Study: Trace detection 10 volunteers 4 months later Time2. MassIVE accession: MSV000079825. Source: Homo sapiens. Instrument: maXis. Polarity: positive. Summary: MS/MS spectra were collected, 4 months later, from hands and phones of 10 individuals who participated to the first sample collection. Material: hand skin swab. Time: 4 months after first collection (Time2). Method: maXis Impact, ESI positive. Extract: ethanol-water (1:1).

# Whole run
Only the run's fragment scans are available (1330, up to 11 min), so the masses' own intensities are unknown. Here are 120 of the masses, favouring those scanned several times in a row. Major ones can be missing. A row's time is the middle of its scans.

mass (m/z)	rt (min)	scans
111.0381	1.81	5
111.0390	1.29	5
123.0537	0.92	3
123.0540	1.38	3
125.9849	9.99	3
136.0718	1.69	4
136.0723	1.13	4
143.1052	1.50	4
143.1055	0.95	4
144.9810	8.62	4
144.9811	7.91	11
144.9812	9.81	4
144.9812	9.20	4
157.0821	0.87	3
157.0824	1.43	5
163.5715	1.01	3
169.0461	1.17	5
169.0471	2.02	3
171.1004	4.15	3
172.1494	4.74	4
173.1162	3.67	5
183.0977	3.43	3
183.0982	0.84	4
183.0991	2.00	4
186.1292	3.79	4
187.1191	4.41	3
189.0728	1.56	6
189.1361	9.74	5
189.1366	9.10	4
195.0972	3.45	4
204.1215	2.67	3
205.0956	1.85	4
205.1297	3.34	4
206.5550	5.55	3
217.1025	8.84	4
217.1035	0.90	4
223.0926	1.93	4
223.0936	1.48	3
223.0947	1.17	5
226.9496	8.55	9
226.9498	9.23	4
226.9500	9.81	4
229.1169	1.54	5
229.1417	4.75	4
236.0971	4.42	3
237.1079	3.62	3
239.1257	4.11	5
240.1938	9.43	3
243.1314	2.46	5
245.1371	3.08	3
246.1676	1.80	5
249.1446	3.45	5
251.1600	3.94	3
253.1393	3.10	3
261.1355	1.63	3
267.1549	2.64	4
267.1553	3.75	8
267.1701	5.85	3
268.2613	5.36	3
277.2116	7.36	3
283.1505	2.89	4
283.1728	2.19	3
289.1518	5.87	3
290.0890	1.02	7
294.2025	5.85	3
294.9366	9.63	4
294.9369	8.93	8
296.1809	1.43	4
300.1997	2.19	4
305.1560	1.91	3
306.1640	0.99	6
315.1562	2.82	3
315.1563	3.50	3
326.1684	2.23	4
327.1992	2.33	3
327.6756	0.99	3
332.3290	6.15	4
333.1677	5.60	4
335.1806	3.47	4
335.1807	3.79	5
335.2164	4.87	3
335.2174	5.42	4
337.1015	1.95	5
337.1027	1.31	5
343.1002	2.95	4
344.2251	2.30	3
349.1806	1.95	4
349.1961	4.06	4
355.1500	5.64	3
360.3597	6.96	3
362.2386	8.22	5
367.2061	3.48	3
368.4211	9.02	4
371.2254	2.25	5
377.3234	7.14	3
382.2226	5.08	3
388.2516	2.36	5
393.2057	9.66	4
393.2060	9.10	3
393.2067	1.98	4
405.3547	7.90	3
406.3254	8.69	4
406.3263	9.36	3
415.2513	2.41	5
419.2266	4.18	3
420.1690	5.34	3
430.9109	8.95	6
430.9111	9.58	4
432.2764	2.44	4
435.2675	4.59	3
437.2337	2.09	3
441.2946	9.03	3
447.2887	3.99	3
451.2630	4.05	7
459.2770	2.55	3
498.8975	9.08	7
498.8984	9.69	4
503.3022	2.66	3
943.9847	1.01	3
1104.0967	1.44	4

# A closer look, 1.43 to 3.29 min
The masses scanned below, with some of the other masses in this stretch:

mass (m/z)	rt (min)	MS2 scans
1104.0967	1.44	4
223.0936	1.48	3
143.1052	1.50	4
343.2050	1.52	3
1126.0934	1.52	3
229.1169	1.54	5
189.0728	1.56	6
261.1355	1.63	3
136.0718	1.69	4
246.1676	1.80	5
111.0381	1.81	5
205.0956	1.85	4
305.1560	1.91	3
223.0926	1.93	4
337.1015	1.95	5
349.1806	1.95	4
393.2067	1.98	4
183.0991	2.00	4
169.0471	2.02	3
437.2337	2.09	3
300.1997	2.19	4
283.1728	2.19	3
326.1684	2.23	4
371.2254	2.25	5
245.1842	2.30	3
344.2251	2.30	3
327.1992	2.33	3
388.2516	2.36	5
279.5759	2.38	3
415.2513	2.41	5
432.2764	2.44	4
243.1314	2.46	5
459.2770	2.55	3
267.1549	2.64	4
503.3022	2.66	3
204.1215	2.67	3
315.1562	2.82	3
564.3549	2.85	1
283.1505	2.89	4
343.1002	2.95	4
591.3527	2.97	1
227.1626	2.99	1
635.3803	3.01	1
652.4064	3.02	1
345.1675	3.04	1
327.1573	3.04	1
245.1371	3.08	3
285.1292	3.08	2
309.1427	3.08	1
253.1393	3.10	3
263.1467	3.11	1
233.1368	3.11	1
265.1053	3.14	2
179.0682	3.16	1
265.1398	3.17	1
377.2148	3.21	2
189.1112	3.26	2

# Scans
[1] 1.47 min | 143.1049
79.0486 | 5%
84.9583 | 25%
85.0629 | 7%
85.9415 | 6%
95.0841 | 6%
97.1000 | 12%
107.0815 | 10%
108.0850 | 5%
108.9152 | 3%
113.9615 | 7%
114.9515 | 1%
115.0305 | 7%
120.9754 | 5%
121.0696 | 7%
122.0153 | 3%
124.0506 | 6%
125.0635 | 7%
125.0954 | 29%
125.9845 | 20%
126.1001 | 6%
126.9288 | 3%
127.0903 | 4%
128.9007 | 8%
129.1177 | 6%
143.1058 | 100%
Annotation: Ion formula probably C8H15O2+. A better scan would help confirm this.

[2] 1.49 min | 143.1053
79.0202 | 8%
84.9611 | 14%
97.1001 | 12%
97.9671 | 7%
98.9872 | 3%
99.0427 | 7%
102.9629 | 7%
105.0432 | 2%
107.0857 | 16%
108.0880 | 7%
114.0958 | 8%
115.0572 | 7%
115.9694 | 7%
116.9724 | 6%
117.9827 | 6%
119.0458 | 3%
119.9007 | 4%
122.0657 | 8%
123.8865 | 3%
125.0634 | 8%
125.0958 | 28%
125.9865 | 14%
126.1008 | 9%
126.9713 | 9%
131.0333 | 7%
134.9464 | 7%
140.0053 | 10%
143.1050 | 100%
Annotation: Ion formula probably C8H15O2+.

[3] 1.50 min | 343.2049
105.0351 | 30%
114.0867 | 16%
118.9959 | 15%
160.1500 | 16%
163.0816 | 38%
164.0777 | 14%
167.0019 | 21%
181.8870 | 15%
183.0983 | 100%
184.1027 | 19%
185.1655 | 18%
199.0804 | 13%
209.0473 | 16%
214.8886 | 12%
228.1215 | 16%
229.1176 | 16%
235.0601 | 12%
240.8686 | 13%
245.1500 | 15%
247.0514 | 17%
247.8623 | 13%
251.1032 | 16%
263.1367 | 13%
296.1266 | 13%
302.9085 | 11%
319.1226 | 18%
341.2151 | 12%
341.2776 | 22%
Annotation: Ion formula probably C16H32NaO6+. This spectrum alone may not be enough to confirm it. Some main peaks are unassigned, so the spectrum may be mixed.

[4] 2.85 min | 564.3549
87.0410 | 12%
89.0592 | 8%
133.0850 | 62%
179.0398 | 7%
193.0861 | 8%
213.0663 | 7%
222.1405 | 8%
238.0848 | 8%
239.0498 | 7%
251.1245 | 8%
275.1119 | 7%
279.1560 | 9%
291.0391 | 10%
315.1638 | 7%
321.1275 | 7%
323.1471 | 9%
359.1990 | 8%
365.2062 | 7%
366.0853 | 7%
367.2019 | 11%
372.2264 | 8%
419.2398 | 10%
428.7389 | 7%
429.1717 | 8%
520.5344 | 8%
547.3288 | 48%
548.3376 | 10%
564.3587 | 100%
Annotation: Ion formula probably C24H54NO13+. A better scan would help confirm this.

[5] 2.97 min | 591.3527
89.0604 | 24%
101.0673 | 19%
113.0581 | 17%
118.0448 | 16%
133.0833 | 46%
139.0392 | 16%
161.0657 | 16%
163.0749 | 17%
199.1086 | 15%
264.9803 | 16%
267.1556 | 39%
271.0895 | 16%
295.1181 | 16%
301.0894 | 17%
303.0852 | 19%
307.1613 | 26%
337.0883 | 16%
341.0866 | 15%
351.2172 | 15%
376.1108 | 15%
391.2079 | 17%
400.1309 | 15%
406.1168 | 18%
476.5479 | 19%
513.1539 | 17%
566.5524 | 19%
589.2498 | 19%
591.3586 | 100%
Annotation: Ion formula probably C26H55O14+. A better scan would help confirm this. Some main peaks are unassigned, so the spectrum may be mixed.

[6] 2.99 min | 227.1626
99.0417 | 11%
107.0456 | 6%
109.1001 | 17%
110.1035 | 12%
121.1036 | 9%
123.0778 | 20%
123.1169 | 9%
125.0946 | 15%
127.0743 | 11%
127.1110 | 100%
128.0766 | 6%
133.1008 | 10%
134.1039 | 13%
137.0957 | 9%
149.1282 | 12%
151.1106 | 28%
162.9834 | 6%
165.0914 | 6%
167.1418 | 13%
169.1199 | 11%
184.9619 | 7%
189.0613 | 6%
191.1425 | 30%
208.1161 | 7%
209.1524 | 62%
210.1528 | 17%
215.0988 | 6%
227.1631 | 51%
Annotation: Ion C13H23O3+, likely [M+H]+ of C13H22O3; structure open. Estimated probability 0.92.
Peak formulas, by exact mass: 227.1631: C13H23O3+ precursor; 209.1524: C13H21O2+ (loss of H2O); 191.1425: C13H19O+ (loss of 2 H2O); 167.1418: C11H19O+ (loss of C2H4O2); 165.0914: C10H13O2+; 151.1106: C10H15O+ (loss of C3H8O2); 137.0957: C9H13O+ (loss of C4H10O2); 133.1008: C10H13+; 127.1110: C8H15O+; 127.0743: C7H11O2+; 125.0946: C8H13O+; 123.1169: C9H15+; 109.1001: C8H13+

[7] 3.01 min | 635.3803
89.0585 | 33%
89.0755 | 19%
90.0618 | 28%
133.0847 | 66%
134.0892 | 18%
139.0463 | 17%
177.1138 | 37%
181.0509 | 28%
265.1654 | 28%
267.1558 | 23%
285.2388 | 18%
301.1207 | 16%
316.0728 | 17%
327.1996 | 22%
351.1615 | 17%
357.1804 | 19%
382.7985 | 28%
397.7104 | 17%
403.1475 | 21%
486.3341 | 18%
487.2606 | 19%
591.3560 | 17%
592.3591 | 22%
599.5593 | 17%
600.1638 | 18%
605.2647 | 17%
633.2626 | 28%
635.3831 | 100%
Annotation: Likely HO-PEG14-OH, OCCOCCOCCOCCOCCOCCOCCOCCOCCOCCOCCOCCOCCOCCO (C28H58O15, [M+H]+).

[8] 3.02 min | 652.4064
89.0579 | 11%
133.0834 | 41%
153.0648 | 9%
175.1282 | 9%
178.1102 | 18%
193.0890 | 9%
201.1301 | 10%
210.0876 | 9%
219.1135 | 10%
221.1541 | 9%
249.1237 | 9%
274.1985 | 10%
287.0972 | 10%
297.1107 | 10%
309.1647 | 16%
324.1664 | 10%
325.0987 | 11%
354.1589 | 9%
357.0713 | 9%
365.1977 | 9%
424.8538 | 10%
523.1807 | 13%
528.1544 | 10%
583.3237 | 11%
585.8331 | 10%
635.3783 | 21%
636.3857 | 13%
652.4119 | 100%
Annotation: Appears at about the same time as scan 7, and together they fit one molecule, C28H58O15, as [M+H]+ there and [M+NH4]+ here. The ion is then C28H62NO15+.

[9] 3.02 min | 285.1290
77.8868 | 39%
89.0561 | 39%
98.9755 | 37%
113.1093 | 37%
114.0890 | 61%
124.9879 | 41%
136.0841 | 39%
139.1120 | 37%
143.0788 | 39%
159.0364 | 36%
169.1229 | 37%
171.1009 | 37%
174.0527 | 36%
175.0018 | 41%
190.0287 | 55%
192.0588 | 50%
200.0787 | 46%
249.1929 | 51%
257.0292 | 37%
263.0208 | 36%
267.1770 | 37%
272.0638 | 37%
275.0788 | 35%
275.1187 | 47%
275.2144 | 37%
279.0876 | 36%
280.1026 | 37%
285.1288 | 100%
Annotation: Ion formula probably C12H22NaO6+. This ion alone may not settle the call.

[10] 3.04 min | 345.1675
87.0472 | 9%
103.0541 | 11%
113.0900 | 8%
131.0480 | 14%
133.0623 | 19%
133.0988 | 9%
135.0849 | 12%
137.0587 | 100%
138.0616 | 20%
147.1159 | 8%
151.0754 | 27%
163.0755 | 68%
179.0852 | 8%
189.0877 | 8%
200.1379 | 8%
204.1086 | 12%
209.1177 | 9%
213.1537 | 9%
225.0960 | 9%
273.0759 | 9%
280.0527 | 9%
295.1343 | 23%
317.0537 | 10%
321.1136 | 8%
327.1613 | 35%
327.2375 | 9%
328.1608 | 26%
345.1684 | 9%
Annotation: Composition C20H25O5+; not identified further. Estimated probability 0.97.
Peak formulas, by exact mass: 345.1684: C20H25O5+ precursor; 327.1613: C20H23O4+ (loss of H2O); 295.1343: C19H19O3+; 273.0759: C15H13O5+ (loss of C5H12); 209.1177: C12H17O3+; 179.0852: C14H11+; 163.0755: C10H11O2+; 151.0754: C9H11O2+; 147.1159: C11H15+; 137.0587: C8H9O2+; 131.0480: C9H7O+; 103.0541: C8H7+
Structure candidates, most likely first: Secoisolariciresinol, COc1cc(CC(CO)C(CO)Cc2ccc(O)c(OC)c2)ccc1O as [M+H-H2O]+ 0.19; 3,4-Divanillyltetrahydrofuran, COc1cc(CC2COCC2Cc2ccc(O)c(OC)c2)ccc1O as [M+H]+ 0.08; none of these 0.73

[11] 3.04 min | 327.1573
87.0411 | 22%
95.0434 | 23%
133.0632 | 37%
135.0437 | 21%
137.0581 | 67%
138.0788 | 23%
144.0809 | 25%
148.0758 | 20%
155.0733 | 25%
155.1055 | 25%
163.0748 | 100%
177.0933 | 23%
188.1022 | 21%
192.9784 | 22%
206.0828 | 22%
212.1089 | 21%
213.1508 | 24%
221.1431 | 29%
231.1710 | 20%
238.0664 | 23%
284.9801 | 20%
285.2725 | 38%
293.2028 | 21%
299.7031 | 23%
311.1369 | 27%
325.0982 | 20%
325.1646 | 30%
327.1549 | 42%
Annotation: Ion formula probably C20H23O4+. A better scan would help confirm this. Some main peaks are unassigned, so the spectrum may be mixed.

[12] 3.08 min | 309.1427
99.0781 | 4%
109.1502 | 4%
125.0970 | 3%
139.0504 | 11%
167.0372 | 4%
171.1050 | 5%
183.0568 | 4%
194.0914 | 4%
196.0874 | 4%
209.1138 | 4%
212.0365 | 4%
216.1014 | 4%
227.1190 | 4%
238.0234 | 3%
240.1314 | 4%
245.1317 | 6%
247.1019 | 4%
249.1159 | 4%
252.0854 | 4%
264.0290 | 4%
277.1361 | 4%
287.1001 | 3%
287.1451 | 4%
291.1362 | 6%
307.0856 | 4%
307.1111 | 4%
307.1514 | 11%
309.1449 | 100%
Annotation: Ion formula probably C15H21N2O5+. A better scan would help confirm this.

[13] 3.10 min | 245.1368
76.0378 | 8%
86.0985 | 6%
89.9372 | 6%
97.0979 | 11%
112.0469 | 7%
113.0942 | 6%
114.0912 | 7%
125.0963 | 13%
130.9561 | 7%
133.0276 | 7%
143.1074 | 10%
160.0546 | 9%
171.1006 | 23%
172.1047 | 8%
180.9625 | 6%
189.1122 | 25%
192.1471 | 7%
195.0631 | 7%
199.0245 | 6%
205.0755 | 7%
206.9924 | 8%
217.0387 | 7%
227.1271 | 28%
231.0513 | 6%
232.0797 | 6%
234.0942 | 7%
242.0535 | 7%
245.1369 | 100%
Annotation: Ion formula probably C12H21O5+. A better scan would help confirm this.

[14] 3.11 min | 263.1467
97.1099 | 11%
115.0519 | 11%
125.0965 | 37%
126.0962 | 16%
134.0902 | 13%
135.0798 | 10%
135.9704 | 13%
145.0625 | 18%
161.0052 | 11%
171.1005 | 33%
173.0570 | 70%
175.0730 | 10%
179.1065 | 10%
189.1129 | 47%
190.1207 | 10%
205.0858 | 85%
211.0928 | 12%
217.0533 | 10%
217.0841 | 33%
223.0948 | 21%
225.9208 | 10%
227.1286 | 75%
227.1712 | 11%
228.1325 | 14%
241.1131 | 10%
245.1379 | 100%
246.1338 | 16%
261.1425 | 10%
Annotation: Tentatively the lipid MG 9:1;O2 (C12H22O6, [M+H]+). Some main peaks are unassigned, so the spectrum may be mixed.

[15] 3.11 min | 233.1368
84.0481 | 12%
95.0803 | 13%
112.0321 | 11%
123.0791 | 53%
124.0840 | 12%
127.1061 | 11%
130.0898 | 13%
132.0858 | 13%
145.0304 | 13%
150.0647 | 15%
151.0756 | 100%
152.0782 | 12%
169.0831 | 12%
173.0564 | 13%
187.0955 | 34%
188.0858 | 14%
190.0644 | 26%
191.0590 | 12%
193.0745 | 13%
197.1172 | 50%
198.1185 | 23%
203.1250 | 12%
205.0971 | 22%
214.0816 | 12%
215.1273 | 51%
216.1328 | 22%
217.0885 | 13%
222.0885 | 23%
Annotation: Ion formula probably C11H21O5+. A better scan would help confirm this. Some main peaks are unassigned, so the spectrum may be mixed.

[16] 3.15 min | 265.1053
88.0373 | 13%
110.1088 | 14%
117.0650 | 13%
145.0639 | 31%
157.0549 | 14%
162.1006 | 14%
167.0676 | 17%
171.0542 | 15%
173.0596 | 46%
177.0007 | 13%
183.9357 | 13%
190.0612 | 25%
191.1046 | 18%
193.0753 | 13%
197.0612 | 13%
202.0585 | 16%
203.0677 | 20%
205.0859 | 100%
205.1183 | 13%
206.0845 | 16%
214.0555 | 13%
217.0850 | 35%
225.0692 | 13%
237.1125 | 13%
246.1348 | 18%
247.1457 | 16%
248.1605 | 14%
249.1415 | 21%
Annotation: Composition C14H17O5+; not identified further. A better scan would help confirm this.

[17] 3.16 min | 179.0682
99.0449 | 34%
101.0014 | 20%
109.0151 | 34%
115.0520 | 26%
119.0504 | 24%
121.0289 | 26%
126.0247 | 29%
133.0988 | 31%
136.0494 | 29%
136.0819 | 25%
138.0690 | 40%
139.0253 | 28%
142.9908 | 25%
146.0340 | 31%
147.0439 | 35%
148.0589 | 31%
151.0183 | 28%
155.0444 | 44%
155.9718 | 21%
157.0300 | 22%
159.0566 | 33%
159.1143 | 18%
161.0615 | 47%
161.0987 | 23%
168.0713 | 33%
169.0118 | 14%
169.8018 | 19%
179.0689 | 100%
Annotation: Ion formula probably C10H11O3+. A better scan would help confirm this. Some main peaks are unassigned, so the spectrum may be mixed.

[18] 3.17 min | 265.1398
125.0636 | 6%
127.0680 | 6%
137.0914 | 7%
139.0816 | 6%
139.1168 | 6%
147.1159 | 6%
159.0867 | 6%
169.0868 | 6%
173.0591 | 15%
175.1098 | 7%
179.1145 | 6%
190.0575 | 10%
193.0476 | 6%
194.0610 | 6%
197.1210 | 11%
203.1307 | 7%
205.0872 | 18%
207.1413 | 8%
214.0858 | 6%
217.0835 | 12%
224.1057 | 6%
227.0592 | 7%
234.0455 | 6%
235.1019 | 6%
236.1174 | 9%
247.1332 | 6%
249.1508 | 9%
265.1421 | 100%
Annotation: Ion formula probably C15H21O4+. A better scan would help confirm this.

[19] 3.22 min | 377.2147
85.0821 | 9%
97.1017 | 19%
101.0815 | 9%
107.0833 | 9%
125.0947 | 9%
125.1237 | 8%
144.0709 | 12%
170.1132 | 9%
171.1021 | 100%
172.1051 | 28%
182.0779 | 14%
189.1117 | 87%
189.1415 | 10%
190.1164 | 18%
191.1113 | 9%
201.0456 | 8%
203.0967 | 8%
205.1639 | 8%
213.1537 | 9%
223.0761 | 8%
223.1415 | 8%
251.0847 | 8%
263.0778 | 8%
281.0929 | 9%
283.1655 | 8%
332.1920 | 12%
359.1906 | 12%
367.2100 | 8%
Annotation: Ion formula probably C18H33O8+. Estimated probability 0.57.
Peak formulas, by exact mass: 263.0778: C10H15O8+; 189.1117: C9H17O4+; 171.1021: C9H15O3+; 125.0947: C8H13O+; 97.1017: C7H13+

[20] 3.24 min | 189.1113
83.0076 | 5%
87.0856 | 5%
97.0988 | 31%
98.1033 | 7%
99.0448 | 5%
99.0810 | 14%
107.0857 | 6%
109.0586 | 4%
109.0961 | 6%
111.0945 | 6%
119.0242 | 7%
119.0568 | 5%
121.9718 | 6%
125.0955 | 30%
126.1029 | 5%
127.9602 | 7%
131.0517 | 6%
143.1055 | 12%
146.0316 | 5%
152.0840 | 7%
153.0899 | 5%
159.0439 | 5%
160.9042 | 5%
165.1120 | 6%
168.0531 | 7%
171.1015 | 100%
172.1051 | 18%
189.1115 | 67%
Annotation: Ion C9H17O4+, likely [M+H]+ of C9H16O4; structure open. Estimated probability 0.79.
Peak formulas, by exact mass: 189.1115: C9H17O4+ precursor; 171.1015: C9H15O3+ (loss of H2O); 153.0899: C9H13O2+ (loss of 2 H2O); 143.1055: C8H15O2+ (loss of CH2O2); 125.0955: C8H13O+ (loss of CH2O2 + H2O); 107.0857: C8H11+; 99.0810: C6H11O+ (loss of C3H6O3); 99.0448: C5H7O2+ (loss of C4H10O2)
Structure candidates for C9H16O4 [M+H]+, most likely first: Azelaic acid, O=C(O)CCCCCCCC(=O)O 0.26; none of these 0.74

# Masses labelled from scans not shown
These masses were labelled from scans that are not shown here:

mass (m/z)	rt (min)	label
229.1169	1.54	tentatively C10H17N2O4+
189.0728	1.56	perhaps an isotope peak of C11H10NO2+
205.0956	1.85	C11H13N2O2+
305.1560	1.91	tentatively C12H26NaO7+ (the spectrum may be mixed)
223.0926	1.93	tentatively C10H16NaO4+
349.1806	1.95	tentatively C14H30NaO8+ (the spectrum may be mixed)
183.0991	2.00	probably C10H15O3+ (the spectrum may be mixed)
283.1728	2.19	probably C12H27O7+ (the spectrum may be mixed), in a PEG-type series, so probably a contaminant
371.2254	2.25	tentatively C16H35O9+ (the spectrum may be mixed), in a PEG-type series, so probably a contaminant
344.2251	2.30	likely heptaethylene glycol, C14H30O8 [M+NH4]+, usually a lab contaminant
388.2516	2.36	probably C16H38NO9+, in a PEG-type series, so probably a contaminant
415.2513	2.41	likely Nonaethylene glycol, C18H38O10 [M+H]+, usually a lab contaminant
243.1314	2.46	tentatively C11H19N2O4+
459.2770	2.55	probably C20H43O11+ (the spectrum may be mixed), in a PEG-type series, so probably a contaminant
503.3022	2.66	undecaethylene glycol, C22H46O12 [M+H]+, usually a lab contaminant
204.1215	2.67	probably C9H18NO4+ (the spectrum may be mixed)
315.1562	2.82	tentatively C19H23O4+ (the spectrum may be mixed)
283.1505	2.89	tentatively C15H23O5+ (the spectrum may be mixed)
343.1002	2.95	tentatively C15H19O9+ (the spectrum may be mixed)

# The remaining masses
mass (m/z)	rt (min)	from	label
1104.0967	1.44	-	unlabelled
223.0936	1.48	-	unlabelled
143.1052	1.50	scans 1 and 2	tentatively C8H15O2+
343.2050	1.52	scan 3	tentatively C16H32NaO6+ (the spectrum may be mixed)
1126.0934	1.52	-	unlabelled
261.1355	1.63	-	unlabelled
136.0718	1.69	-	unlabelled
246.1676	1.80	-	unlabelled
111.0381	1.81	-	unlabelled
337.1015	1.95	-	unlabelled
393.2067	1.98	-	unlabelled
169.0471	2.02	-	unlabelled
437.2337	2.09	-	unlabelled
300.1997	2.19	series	likely an ethoxylated polymer, one of a series 44.026 Da apart in neutral mass
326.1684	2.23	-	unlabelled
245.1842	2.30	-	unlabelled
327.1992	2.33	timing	probably [M+H]+ of the molecule that gives 344.2251 (likely heptaethylene glycol), usually a lab contaminant
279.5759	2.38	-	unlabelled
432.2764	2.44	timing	probably [M+NH4]+ of the molecule that gives 415.2513 (likely Nonaethylene glycol), usually a lab contaminant
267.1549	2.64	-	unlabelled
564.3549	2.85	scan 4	tentatively C24H54NO13+
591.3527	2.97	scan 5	tentatively C26H55O14+ (the spectrum may be mixed)
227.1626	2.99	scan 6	probably C13H22O3 [M+H]+
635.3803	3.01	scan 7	likely HO-PEG14-OH, C28H58O15 [M+H]+, usually a lab contaminant
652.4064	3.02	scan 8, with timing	probably [M+NH4]+ of the molecule that gives 635.3803 (likely HO-PEG14-OH), usually a lab contaminant
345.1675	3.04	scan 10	C20H25O5+
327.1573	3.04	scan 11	tentatively C20H23O4+ (the spectrum may be mixed)
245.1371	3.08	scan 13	tentatively C12H21O5+
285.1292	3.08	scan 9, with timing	probably [M+Na]+ of the molecule that gives 263.1467 (tentatively MG 9:1;O2)
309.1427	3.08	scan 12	tentatively C15H21N2O5+
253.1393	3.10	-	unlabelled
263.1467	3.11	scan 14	tentatively MG 9:1;O2, C12H22O6 [M+H]+ (the spectrum may be mixed)
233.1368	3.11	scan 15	tentatively C11H21O5+ (the spectrum may be mixed)
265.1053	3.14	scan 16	probably C14H17O5+
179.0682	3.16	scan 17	tentatively C10H11O3+ (the spectrum may be mixed)
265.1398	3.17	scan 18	tentatively C15H21O4+
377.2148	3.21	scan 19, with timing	probably [2M+H]+ of the molecule that gives 189.1112 (C9H16O4)
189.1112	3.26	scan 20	probably C9H16O4 [M+H]+

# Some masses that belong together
- At 2.30 min, 2 masses probably come from one molecule, likely heptaethylene glycol (C14H30O8), usually a lab contaminant: 344.2251 [M+NH4]+ and 327.1992 [M+H]+.
- At 2.41 min, 2 masses probably come from one molecule, likely Nonaethylene glycol (C18H38O10), usually a lab contaminant: 415.2513 [M+H]+ and 432.2764 [M+NH4]+.
- At 3.01 min, 2 masses probably come from one molecule, likely HO-PEG14-OH (C28H58O15), usually a lab contaminant: 635.3803 [M+H]+ and 652.4064 [M+NH4]+.
- At 3.11 min, 2 masses probably come from one molecule, tentatively MG 9:1;O2 (C12H22O6): 263.1467 [M+H]+ and 285.1292 [M+Na]+.
- At 3.26 min, 2 masses probably come from one molecule, C9H16O4: 189.1112 [M+H]+ and 377.2148 [2M+H]+.